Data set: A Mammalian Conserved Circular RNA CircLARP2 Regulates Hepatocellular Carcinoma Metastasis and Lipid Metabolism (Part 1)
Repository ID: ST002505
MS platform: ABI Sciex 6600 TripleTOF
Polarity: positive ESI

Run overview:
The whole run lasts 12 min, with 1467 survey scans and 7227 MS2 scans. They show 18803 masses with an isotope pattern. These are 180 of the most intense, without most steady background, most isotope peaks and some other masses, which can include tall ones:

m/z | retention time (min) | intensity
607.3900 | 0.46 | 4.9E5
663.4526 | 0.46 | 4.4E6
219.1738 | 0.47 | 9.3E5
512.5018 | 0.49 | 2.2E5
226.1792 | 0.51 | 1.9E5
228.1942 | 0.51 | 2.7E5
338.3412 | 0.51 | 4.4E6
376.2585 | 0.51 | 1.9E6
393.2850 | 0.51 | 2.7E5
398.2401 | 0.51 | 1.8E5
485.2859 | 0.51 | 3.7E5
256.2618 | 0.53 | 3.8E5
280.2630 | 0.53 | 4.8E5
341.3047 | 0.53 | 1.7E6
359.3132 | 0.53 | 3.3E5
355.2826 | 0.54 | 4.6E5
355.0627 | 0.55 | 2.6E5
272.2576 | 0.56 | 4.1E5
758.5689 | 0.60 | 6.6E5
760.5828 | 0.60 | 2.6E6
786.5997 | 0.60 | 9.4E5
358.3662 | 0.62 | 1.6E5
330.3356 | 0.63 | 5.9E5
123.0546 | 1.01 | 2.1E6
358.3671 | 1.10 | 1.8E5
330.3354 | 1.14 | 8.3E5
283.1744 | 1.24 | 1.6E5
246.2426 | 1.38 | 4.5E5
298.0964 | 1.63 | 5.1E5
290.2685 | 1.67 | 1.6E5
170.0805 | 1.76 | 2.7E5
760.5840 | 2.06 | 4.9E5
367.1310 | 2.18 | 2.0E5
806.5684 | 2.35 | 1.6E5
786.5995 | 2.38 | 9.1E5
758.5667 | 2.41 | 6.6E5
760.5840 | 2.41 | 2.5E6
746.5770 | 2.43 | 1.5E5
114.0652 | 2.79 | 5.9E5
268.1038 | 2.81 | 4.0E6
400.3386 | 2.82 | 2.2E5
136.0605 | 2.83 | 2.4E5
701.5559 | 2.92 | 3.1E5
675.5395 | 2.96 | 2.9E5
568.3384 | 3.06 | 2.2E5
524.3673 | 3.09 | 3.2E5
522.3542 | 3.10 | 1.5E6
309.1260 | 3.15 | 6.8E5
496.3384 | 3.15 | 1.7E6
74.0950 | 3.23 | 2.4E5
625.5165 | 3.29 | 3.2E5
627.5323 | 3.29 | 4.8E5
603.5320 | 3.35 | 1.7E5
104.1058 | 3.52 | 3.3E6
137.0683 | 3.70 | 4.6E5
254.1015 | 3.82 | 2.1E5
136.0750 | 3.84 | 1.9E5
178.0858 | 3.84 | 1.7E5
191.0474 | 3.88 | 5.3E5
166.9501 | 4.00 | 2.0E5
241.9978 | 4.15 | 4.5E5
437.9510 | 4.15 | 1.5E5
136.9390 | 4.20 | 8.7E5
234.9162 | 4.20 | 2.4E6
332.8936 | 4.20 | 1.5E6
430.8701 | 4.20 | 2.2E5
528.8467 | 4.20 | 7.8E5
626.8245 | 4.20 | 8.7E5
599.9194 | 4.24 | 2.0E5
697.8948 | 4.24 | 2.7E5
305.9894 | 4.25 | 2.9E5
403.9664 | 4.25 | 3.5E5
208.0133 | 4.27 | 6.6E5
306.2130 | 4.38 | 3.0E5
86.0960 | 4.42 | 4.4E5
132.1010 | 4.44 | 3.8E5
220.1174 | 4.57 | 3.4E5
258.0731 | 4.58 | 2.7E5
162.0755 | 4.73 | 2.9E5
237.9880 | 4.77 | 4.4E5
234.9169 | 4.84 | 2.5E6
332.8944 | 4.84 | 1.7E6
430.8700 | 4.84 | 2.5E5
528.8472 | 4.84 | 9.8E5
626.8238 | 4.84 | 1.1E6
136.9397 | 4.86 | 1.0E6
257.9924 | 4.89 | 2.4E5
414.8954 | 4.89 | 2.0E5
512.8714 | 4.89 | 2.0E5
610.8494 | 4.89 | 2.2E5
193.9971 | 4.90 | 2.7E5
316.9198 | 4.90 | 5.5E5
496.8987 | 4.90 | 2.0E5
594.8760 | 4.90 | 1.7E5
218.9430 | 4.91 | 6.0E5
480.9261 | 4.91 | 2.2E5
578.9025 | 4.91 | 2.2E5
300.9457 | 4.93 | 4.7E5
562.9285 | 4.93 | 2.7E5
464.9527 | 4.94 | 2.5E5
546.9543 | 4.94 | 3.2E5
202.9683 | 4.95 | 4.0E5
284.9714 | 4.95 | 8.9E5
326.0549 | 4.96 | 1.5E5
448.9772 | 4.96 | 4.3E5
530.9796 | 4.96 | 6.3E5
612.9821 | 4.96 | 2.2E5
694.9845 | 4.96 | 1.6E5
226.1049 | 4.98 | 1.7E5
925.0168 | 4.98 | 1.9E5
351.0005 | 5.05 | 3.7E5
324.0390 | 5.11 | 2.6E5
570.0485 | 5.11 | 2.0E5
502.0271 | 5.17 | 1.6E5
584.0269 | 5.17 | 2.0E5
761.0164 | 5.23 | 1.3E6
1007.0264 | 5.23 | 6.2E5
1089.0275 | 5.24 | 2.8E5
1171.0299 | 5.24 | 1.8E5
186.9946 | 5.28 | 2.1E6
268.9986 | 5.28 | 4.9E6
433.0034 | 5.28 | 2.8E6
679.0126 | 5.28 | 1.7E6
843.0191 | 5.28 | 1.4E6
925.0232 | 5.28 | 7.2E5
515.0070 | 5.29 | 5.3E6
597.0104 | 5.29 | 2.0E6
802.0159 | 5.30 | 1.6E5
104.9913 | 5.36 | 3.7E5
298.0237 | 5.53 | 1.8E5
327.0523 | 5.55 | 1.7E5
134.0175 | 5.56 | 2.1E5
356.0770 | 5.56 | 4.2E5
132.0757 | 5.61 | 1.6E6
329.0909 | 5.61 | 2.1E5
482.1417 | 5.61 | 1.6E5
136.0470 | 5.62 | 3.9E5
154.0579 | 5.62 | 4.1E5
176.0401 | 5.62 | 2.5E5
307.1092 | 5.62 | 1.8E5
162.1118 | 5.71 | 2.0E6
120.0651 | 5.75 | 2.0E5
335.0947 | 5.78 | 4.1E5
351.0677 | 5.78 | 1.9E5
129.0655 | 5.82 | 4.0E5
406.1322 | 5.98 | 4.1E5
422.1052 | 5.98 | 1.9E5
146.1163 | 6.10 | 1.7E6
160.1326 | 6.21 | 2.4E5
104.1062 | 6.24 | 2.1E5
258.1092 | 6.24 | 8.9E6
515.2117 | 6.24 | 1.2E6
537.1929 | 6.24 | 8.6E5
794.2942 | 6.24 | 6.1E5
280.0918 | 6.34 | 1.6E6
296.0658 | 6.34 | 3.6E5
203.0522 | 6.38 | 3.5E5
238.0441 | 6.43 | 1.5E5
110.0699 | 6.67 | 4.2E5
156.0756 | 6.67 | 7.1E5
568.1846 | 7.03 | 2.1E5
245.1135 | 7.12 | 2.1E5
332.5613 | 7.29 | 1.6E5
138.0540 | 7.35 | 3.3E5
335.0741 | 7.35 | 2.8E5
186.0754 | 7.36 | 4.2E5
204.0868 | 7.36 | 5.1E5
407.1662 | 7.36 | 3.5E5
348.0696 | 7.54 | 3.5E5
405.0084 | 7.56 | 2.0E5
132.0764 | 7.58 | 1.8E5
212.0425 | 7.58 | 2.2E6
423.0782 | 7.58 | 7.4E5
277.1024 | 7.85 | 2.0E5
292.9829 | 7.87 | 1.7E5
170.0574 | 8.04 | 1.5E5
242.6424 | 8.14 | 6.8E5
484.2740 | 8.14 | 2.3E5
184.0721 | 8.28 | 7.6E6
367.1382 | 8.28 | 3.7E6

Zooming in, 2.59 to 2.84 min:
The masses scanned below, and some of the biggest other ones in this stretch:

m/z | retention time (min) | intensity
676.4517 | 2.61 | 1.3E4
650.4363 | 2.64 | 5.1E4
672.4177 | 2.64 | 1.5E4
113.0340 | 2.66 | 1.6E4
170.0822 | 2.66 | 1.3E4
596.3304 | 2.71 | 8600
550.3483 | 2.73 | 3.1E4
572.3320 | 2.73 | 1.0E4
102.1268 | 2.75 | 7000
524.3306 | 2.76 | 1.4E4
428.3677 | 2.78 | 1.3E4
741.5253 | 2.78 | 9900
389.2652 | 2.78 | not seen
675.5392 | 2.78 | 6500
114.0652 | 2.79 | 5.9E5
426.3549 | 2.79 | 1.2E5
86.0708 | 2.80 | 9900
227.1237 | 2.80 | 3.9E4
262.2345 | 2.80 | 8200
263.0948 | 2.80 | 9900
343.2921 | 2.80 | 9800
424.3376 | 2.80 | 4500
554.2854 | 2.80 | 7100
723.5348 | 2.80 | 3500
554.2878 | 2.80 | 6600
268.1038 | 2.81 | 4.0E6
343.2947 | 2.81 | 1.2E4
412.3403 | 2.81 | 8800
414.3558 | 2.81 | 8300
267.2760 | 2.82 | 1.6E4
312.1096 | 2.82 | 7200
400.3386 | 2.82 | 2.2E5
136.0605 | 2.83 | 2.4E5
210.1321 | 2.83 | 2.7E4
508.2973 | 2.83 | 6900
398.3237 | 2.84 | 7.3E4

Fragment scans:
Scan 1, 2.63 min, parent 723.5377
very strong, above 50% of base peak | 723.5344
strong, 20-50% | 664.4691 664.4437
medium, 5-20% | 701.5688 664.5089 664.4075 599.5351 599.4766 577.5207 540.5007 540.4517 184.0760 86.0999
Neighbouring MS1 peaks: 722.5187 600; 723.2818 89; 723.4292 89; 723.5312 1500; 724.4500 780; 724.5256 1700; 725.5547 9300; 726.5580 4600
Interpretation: Probably SM 34:2;O2, C39H77N2O6P, as [M+Na]+. This ion alone may not settle the call. Estimated probability 0.75.
Annotated peaks: 723.5344 precursor; 664.5089 C39H71NO5P+; 664.4691 C36H68NNaO6P+ loss of C3H9N; 184.0760 C12H10NO+

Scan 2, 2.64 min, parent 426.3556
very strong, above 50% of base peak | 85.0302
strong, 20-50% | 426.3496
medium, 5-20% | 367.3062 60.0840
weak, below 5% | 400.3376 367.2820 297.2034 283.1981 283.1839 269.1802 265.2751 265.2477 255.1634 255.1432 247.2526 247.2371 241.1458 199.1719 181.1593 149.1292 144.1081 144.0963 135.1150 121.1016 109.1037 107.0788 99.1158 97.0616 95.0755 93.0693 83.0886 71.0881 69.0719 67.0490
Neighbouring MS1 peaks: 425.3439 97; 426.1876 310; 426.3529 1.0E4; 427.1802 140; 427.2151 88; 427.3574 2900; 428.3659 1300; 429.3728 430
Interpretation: Ion formula C25H48NO4+; adduct and structure open. A better scan would help confirm this. Much of the strong signal is not assigned to this ion.

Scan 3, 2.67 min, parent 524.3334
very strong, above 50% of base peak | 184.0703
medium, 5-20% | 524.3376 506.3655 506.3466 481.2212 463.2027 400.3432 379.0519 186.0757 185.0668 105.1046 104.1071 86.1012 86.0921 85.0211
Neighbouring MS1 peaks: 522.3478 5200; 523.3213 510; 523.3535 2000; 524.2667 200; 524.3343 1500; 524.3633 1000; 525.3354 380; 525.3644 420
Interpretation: Ion formula C25H51NO8P+; adduct and structure open. A better scan would help confirm this. The spectrum may be mixed.

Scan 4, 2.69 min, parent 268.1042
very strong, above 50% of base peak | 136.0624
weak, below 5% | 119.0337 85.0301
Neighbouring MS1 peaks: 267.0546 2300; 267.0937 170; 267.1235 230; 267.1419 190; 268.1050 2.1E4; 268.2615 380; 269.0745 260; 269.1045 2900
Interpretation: Likely Adenosine, Nc1ncnc2c1ncn2C1OC(CO)C(O)C1O (C10H13N5O4, [M+H]+). Estimated probability 0.84.
Possible structures for C10H13N5O4 [M+H]+ (probability): 0.84 Adenosine, Nc1ncnc2c1ncn2C1OC(CO)C(O)C1O; 0.16 something else
Annotated peaks: 136.0624 C5H6N5+ protonated adenine

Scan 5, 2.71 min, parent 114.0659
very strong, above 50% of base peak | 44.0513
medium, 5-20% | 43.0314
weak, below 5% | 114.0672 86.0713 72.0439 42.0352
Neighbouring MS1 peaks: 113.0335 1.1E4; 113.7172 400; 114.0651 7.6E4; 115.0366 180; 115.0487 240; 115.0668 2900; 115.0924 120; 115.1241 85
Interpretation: Ion formula C4H8N3O+; adduct and structure open. May be an in-source fragment. Much of the strong signal is not assigned to this ion.

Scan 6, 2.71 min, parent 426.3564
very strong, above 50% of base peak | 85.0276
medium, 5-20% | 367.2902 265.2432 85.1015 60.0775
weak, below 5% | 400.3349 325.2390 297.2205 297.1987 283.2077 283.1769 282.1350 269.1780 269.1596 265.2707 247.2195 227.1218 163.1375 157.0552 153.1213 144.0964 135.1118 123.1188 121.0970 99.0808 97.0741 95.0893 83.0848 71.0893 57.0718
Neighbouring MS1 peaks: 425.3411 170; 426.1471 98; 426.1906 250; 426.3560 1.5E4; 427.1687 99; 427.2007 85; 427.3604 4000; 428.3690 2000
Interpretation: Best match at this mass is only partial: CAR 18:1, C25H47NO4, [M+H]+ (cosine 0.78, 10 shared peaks). Candidate ion formulas, none certain: C25H48NO4+, score 0.46. Fragments with one fitting formula: 85.1015 C6H13+.

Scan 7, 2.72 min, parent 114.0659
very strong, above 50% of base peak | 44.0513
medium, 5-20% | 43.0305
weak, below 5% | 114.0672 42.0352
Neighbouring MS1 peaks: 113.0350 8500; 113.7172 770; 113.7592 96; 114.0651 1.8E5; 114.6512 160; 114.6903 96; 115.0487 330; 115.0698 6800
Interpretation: Ion formula C4H8N3O+; adduct and structure open. May be an in-source fragment. Much of the strong signal is not assigned to this ion.

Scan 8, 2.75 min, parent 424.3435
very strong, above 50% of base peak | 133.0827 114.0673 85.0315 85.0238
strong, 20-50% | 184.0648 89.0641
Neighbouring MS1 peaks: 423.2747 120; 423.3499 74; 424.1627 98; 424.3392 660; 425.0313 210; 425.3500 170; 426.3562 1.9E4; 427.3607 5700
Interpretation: Best ion formula, uncertain: C25H46NO4+. A better scan would help confirm this. Much of the strong signal is not assigned to this ion.

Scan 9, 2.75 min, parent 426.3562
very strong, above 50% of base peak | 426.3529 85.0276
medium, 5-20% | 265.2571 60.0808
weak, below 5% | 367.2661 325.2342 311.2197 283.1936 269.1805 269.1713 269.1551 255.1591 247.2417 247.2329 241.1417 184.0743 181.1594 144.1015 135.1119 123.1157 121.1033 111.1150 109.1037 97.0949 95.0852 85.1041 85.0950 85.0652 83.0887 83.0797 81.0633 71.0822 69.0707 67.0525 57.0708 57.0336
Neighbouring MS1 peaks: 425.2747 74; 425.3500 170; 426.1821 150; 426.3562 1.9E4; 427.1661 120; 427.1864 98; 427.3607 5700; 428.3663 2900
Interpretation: [M+H]+ of C25H47NO4. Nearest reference: CAR 18:1; the fit is partial. The chain is known only by its carbons and double bonds.
Annotated peaks: 426.3529 precursor; 311.2197 C18H31O4+ loss of C7H17N; 255.1591 C14H23O4+ loss of C11H25N; 247.2417 C18H31+ loss of C7H17NO4; 144.1015 C7H14NO2+; 95.0852 C7H11+; 85.0276 C4H5O2+; 69.0707 C5H9+; 60.0808 C3H10N+; 57.0708 C4H9+; 57.0336 C3H5O+

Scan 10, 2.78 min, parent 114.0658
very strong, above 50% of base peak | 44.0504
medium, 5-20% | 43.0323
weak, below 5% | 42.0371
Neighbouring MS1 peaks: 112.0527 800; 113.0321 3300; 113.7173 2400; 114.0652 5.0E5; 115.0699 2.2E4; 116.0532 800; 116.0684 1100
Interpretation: Ion formula C4H8N3O+; adduct and structure open. May be an in-source fragment. Estimated probability 1.00.
Annotated peaks: 44.0504 C2H6N+ loss of C2H2N2O

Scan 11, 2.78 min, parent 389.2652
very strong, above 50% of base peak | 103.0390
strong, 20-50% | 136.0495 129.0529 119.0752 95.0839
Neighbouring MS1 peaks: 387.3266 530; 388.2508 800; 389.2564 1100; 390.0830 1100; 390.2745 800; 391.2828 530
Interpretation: Ion formula C22H38NaO4+; adduct and structure open. This ion alone may not settle the call. Estimated probability 0.94.
Annotated peaks: 129.0529 C4H10NaO3+; 103.0390 C4H7O3+

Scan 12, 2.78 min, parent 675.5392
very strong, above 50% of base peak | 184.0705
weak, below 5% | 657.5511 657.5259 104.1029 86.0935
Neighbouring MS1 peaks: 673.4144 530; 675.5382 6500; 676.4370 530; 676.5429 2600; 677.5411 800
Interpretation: Ion formula C37H76N2O6P+; adduct and structure open. A better scan would help confirm this.

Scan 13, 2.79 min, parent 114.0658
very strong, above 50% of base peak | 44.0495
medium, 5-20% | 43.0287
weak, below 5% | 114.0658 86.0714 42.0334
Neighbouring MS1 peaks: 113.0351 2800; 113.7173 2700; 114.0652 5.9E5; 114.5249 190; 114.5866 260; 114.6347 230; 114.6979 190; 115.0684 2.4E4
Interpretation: Ion formula C4H8N3O+; adduct and structure open. May be an in-source fragment. Estimated probability 1.00.
Annotated peaks: 114.0658 precursor; 44.0495 C2H6N+ loss of C2H2N2O

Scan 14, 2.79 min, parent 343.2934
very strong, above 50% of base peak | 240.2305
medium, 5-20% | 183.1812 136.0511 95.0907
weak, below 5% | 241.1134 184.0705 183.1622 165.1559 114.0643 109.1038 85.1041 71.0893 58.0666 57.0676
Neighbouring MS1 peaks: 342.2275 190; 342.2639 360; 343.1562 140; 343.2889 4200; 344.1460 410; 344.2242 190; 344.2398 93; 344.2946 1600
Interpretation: Ion formula C19H39N2O3+; adduct and structure open. A better scan would help confirm this. Estimated probability 0.98.
Annotated peaks: 240.2305 C15H30NO+ loss of C4H9NO2

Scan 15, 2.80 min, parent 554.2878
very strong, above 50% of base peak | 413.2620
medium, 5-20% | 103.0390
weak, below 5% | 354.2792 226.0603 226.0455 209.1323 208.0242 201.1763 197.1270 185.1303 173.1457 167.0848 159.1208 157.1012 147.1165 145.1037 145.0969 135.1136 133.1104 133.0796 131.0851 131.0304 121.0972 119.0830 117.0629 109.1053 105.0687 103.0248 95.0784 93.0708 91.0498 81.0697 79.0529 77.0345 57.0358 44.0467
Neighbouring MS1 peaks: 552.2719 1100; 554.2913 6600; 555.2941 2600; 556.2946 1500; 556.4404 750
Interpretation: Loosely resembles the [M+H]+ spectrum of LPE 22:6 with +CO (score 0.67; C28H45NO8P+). Fragments with one fitting formula: 103.0390 C4H7O3+.

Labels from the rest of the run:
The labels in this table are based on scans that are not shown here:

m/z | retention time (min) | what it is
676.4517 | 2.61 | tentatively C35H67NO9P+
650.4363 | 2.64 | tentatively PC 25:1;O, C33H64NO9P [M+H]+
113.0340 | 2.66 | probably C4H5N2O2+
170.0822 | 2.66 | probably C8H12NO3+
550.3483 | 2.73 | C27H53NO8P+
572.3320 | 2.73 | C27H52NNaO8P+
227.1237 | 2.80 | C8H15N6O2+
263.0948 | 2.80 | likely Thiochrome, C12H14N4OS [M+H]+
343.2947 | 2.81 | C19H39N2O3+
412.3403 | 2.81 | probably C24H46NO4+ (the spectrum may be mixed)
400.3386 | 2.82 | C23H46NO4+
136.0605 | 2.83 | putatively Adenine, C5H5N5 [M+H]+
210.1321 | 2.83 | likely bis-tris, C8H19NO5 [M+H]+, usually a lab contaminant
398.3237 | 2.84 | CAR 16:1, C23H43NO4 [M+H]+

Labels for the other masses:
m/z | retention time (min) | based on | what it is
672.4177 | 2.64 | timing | probably [M+Na]+ of the molecule that gives 650.4363 (tentatively PC 25:1;O)
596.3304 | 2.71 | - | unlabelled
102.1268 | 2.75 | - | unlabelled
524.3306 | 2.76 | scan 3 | probably C25H51NO8P+ (the spectrum may be mixed)
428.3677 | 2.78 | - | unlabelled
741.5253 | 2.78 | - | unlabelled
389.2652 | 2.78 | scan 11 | probably C22H38NaO4+ (not in the survey scan, so doubtful)
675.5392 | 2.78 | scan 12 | probably C37H76N2O6P+
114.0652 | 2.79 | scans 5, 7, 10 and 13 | probably C4H8N3O+ (the spectrum may be mixed)
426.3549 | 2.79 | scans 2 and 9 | tentatively CAR 18:1 or an isomer, C25H47NO4 [M+H]+
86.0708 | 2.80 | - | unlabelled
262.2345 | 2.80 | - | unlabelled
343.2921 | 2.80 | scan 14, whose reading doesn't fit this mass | unlabelled
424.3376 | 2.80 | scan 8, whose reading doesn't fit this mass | unlabelled
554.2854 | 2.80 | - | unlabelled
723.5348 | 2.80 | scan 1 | likely SM 34:2;O2, C39H77N2O6P [M+Na]+
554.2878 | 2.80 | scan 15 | unlabelled
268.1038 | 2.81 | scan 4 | likely Adenosine, C10H13N5O4 [M+H]+
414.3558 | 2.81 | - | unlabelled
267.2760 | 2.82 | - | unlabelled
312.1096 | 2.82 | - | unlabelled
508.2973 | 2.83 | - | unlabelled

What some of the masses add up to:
- At 2.64 min, 2 masses probably come from one molecule, tentatively PC 25:1;O (C33H64NO9P): 650.4363 [M+H]+ and 672.4177 [M+Na]+.